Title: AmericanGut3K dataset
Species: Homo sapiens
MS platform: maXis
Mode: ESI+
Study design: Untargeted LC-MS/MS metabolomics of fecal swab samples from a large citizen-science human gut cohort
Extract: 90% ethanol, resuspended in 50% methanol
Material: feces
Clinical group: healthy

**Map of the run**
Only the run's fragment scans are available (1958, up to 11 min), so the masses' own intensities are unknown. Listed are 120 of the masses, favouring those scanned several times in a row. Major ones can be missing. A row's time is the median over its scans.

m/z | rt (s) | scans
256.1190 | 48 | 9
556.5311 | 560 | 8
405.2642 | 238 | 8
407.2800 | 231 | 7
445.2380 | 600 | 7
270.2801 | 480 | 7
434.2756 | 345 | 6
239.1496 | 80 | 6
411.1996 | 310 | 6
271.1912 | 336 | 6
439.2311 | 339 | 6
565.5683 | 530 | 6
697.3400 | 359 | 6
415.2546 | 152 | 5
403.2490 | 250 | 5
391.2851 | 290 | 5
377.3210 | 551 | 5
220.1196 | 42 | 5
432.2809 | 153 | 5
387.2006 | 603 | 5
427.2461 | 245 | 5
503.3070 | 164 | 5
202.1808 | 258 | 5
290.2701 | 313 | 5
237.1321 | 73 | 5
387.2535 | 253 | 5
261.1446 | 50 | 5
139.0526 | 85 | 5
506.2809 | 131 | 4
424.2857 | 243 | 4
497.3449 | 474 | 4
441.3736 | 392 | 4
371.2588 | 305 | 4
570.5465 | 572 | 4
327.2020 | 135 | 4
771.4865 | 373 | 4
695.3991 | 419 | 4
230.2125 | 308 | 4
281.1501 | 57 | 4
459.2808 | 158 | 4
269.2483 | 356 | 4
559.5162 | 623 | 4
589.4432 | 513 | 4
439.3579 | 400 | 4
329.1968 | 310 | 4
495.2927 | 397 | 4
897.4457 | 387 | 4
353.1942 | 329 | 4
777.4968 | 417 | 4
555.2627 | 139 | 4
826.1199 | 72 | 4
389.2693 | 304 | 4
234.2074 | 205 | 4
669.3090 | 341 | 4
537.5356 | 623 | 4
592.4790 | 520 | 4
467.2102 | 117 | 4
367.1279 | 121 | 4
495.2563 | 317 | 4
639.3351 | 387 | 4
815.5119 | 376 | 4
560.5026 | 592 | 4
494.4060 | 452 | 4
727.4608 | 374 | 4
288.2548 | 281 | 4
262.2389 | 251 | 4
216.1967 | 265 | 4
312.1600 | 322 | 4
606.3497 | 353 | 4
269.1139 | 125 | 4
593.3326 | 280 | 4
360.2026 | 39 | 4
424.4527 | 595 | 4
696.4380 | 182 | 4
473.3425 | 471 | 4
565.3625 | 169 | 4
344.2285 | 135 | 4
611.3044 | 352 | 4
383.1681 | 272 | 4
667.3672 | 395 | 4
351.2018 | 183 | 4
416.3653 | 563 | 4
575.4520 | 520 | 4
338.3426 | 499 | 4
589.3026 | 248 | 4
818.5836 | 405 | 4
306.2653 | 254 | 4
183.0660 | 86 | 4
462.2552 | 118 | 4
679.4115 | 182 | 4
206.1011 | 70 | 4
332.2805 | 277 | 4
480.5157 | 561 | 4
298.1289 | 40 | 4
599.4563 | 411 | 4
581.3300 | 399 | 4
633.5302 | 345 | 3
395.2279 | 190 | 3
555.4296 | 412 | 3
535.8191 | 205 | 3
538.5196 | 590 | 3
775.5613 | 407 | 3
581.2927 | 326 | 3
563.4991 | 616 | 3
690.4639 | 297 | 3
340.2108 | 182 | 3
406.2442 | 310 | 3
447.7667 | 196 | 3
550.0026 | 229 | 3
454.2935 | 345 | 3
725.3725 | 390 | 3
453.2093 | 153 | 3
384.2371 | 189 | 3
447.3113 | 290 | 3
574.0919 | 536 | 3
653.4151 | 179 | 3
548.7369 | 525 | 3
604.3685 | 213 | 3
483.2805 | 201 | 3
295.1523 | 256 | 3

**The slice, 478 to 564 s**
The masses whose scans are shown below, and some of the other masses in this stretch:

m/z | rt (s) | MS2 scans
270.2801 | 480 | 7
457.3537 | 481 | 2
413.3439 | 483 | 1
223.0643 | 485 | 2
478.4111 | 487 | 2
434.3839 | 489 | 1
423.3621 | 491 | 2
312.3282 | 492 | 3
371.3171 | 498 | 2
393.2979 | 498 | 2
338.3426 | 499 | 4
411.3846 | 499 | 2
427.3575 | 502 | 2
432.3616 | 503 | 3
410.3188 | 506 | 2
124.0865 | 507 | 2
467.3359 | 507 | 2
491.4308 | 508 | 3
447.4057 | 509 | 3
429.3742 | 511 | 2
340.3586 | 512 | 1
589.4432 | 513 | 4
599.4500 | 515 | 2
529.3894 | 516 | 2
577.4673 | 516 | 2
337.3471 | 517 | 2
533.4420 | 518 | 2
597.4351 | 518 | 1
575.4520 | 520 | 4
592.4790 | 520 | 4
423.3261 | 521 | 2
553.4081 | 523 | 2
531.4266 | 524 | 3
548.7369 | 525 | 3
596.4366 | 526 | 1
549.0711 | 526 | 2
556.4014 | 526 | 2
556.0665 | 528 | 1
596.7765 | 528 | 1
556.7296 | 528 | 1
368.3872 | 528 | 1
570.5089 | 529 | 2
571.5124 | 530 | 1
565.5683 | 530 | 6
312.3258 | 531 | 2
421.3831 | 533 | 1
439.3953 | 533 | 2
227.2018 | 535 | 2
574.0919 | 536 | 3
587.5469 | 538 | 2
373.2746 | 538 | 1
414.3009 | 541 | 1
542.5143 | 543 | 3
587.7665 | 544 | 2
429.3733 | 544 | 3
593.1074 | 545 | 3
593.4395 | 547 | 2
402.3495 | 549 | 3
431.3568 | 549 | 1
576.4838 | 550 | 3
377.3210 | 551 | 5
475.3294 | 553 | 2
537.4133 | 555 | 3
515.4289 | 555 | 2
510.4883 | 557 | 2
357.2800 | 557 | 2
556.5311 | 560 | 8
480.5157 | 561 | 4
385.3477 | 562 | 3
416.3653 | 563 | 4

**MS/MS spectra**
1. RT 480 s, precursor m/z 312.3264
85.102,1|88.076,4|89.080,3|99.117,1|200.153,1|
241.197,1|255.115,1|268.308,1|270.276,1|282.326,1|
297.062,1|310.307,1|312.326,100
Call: Ion formula probably C20H42NO+.

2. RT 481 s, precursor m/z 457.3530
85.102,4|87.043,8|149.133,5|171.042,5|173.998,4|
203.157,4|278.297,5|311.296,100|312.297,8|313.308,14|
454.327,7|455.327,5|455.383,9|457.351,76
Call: Ion formula probably C26H49O6+.
Annotated peaks: 87.043 C4H7O2+; 149.133 C11H17+; 311.296 C20H39O2+ (C6H10O4 lost); 457.351 precursor

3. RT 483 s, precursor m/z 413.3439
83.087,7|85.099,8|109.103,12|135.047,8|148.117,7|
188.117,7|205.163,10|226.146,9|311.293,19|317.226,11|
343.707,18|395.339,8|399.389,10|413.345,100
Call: Ion formula probably C28H45O2+. A better scan would help confirm this.

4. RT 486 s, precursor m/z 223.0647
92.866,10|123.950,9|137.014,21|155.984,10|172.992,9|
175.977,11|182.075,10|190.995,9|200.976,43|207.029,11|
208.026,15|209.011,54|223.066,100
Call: Ion formula probably C9H19S3+. A better scan would help confirm this. Much of the strong signal is not assigned to this ion.

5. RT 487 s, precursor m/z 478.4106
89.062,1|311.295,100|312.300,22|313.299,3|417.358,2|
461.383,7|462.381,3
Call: The ion is C26H56NO6+. Much of the strong signal is not assigned to this ion.

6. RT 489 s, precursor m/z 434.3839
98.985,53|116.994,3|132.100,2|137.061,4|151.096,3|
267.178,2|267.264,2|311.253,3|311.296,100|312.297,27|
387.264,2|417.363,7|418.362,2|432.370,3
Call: The ion is C24H52NO5+. Much of the strong signal is not assigned to this ion.

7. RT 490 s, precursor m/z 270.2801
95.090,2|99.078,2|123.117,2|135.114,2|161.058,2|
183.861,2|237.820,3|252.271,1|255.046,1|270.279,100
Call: Ion formula probably C17H36NO+.

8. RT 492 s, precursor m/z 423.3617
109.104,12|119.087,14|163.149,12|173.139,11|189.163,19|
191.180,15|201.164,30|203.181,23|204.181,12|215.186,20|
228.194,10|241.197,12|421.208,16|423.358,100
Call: By mass alone: 163.149 C12H19+. No formula scored well. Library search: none.

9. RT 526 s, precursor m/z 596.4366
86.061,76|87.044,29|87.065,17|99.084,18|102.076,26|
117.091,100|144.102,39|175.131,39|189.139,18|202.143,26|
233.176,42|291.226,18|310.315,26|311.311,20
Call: Ion formula probably C30H62NO10+.

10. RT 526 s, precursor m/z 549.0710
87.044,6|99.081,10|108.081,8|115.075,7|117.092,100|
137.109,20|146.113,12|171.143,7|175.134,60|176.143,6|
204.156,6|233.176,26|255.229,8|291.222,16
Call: By mass alone: 137.109 C8H13N2+, 117.092 C6H13O2+, 108.081 C7H10N+, 99.081 C6H11O+, 87.044 C4H7O2+. No formula scored well. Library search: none.

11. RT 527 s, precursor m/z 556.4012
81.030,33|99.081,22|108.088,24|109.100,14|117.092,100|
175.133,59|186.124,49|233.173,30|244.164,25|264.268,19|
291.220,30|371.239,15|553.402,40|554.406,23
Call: Ion formula probably C34H54NO5+. A better scan would help confirm this.

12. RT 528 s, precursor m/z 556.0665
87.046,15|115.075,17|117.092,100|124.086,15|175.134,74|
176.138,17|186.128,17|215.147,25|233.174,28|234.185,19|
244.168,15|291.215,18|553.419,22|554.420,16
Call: By mass alone: 117.092 C6H13O2+. No formula scored well. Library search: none.

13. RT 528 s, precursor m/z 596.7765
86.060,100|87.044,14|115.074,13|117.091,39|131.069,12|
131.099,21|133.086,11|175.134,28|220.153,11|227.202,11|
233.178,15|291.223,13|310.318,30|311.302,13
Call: By mass alone: 87.044 C4H7O2+, 86.060 C4H8NO+. No formula scored well. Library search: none.

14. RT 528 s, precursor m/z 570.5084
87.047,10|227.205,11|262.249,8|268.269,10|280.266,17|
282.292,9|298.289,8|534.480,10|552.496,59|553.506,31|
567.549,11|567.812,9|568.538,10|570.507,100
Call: The ion is C34H68NO5+.

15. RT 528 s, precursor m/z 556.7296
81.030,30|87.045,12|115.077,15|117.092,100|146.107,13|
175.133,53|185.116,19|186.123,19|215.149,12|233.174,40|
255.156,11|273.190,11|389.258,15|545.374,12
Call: By mass alone: 117.092 C6H13O2+, 115.077 C6H11O2+, 87.045 C4H7O2+. No formula scored well. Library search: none.

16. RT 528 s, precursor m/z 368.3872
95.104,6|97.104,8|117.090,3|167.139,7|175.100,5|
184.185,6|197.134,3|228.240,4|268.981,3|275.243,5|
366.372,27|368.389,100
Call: Ion formula probably C24H50NO+. A better scan would help confirm this.

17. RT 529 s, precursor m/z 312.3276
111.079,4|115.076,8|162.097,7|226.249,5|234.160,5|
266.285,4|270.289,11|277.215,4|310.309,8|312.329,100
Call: Ion formula probably C20H42NO+. A better scan would help confirm this.

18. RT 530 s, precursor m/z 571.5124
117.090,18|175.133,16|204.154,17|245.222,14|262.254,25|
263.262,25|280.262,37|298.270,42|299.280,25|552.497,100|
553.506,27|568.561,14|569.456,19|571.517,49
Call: Ion formula probably C34H68NO5+. The selected precursor is its M+1 isotope peak.

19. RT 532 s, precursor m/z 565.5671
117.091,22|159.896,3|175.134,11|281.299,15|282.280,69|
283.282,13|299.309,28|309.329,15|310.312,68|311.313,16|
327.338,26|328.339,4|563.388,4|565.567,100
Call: [M+H]+ of C36H72N2O2; probably N-[2-(hexadecanoylamino)ethyl]octadecanamide, CCCCCCCCCCCCCCCCCC(=O)NCCNC(=O)CCCCCCCCCCCCCCC or a near isomer. A better scan would help confirm this.
Annotated peaks: 117.091 C6H13O2+; 282.280 C18H36NO+; 310.312 C20H40NO+; 327.338 C20H43N2O+; 565.567 precursor

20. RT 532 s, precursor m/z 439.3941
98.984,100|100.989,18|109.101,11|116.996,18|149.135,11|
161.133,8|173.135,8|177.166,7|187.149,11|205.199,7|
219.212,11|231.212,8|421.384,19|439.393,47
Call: The ion is C31H51O+. A better scan would help confirm this. Much of the strong signal is not assigned to this ion.

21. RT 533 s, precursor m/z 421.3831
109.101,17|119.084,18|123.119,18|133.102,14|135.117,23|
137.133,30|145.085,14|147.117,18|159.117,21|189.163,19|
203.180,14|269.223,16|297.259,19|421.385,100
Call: Ion formula probably C31H49+.

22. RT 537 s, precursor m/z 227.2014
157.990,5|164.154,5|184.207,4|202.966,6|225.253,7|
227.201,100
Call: Ion formula probably C14H27O2+.

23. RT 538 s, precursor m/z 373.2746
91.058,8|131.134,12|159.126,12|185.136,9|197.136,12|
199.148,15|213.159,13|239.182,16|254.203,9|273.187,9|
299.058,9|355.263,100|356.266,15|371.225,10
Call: The ion is C24H37O3+. Class: Steroids and steroid derivatives.
Annotated peaks: 199.148 C15H19+ (C9H18O3 lost); 273.187 C18H25O2+ (C6H12O lost); 355.263 C24H35O2+ (H2O lost)

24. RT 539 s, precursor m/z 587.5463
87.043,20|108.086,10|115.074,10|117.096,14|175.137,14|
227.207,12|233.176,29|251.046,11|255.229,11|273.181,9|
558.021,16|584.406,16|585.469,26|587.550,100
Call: The ion is C36H72N2NaO2+. Another ion of the same compound would help confirm this.

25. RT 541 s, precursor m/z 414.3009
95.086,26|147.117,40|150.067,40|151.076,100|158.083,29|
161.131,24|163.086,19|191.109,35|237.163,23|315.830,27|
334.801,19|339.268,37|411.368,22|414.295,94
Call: Ion formula probably C26H40NO3+.

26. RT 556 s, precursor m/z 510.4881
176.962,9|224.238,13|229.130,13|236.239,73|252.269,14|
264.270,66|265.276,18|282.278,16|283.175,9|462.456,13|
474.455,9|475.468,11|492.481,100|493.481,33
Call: Lipid: Cer 32:1;O2 (C32H63NO3, [M+H]+).
Annotated peaks: 224.238 C15H30N+; 236.239 C16H30N+; 252.269 C17H34N+; 264.270 C18H34N+; 492.481 C32H62NO2+ (H2O lost)

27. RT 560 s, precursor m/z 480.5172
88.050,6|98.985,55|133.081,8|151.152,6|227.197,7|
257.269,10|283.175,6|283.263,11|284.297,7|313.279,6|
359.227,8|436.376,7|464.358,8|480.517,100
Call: Ion formula probably C32H66NO+. A better scan would help confirm this.

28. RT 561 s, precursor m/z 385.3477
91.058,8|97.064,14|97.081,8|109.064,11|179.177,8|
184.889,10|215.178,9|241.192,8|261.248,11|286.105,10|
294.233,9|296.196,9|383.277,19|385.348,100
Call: Ion formula probably C27H45O+.

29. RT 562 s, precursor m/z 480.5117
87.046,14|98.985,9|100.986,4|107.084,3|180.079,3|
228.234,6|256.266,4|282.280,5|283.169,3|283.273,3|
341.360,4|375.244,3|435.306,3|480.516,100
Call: Ion formula probably C32H66NO+. A better scan would help confirm this.

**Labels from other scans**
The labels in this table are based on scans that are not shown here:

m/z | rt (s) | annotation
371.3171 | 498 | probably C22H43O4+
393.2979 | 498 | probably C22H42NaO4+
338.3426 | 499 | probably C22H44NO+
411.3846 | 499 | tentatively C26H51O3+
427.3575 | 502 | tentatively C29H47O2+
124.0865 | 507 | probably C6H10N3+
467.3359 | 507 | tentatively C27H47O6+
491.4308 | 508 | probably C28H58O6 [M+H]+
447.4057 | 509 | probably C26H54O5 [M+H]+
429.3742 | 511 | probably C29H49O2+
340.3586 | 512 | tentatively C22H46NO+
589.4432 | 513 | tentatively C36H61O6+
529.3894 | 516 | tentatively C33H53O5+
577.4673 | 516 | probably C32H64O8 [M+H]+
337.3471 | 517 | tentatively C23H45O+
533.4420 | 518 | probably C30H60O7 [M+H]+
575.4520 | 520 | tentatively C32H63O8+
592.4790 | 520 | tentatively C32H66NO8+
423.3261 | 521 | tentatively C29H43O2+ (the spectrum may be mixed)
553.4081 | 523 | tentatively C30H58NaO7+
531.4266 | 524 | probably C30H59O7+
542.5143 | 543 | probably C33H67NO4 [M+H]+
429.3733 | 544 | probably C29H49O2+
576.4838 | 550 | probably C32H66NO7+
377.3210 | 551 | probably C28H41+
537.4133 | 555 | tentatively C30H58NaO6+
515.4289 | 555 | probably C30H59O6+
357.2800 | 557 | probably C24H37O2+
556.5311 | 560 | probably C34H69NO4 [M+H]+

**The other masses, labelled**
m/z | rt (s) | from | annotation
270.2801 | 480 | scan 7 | tentatively C17H36NO+
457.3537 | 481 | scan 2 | tentatively C26H49O6+
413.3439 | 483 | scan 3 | tentatively C28H45O2+
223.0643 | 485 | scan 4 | tentatively C9H19S3+ (the spectrum may be mixed)
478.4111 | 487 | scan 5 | probably C26H56NO6+ (the spectrum may be mixed)
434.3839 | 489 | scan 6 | probably C24H52NO5+ (the spectrum may be mixed)
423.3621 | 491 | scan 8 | unknown
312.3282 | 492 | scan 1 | tentatively C20H42NO+
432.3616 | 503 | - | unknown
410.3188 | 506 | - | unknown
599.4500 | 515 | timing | probably [M+Na]+ of the molecule that gives 577.4673 (C32H64O8)
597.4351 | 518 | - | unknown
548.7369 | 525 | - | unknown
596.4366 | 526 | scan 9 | tentatively C30H62NO10+
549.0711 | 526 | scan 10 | unknown
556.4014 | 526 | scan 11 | tentatively C34H54NO5+
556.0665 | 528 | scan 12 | unknown
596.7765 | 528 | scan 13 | unknown
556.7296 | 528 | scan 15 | unknown
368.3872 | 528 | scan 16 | tentatively C24H50NO+
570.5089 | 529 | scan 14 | probably C34H68NO5+
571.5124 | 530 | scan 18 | perhaps an isotope peak of C34H68NO5+
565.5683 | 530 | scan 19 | likely N-[2-(hexadecanoylamino)ethyl]octadecanamide or an isomer, C36H72N2O2 [M+H]+, usually a lab contaminant
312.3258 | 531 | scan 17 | tentatively C20H42NO+
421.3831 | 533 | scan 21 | tentatively C31H49+
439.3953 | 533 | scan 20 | probably C31H51O+ (the spectrum may be mixed)
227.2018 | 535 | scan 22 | tentatively C14H27O2+
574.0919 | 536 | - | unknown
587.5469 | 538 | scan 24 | probably C36H72N2NaO2+
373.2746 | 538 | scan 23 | C24H37O3+
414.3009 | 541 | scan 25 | tentatively C26H40NO3+
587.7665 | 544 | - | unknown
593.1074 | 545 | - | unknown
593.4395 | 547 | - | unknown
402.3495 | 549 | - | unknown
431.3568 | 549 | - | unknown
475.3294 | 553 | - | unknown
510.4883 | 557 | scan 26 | Cer 32:1;O2, C32H63NO3 [M+H]+
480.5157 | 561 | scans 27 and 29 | tentatively C32H66NO+
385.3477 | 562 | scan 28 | tentatively C27H45O+
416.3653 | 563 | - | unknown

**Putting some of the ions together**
- At 516 s, 2 masses probably come from one molecule, C32H64O8: 577.4673 [M+H]+ and 599.4500 [M+Na]+.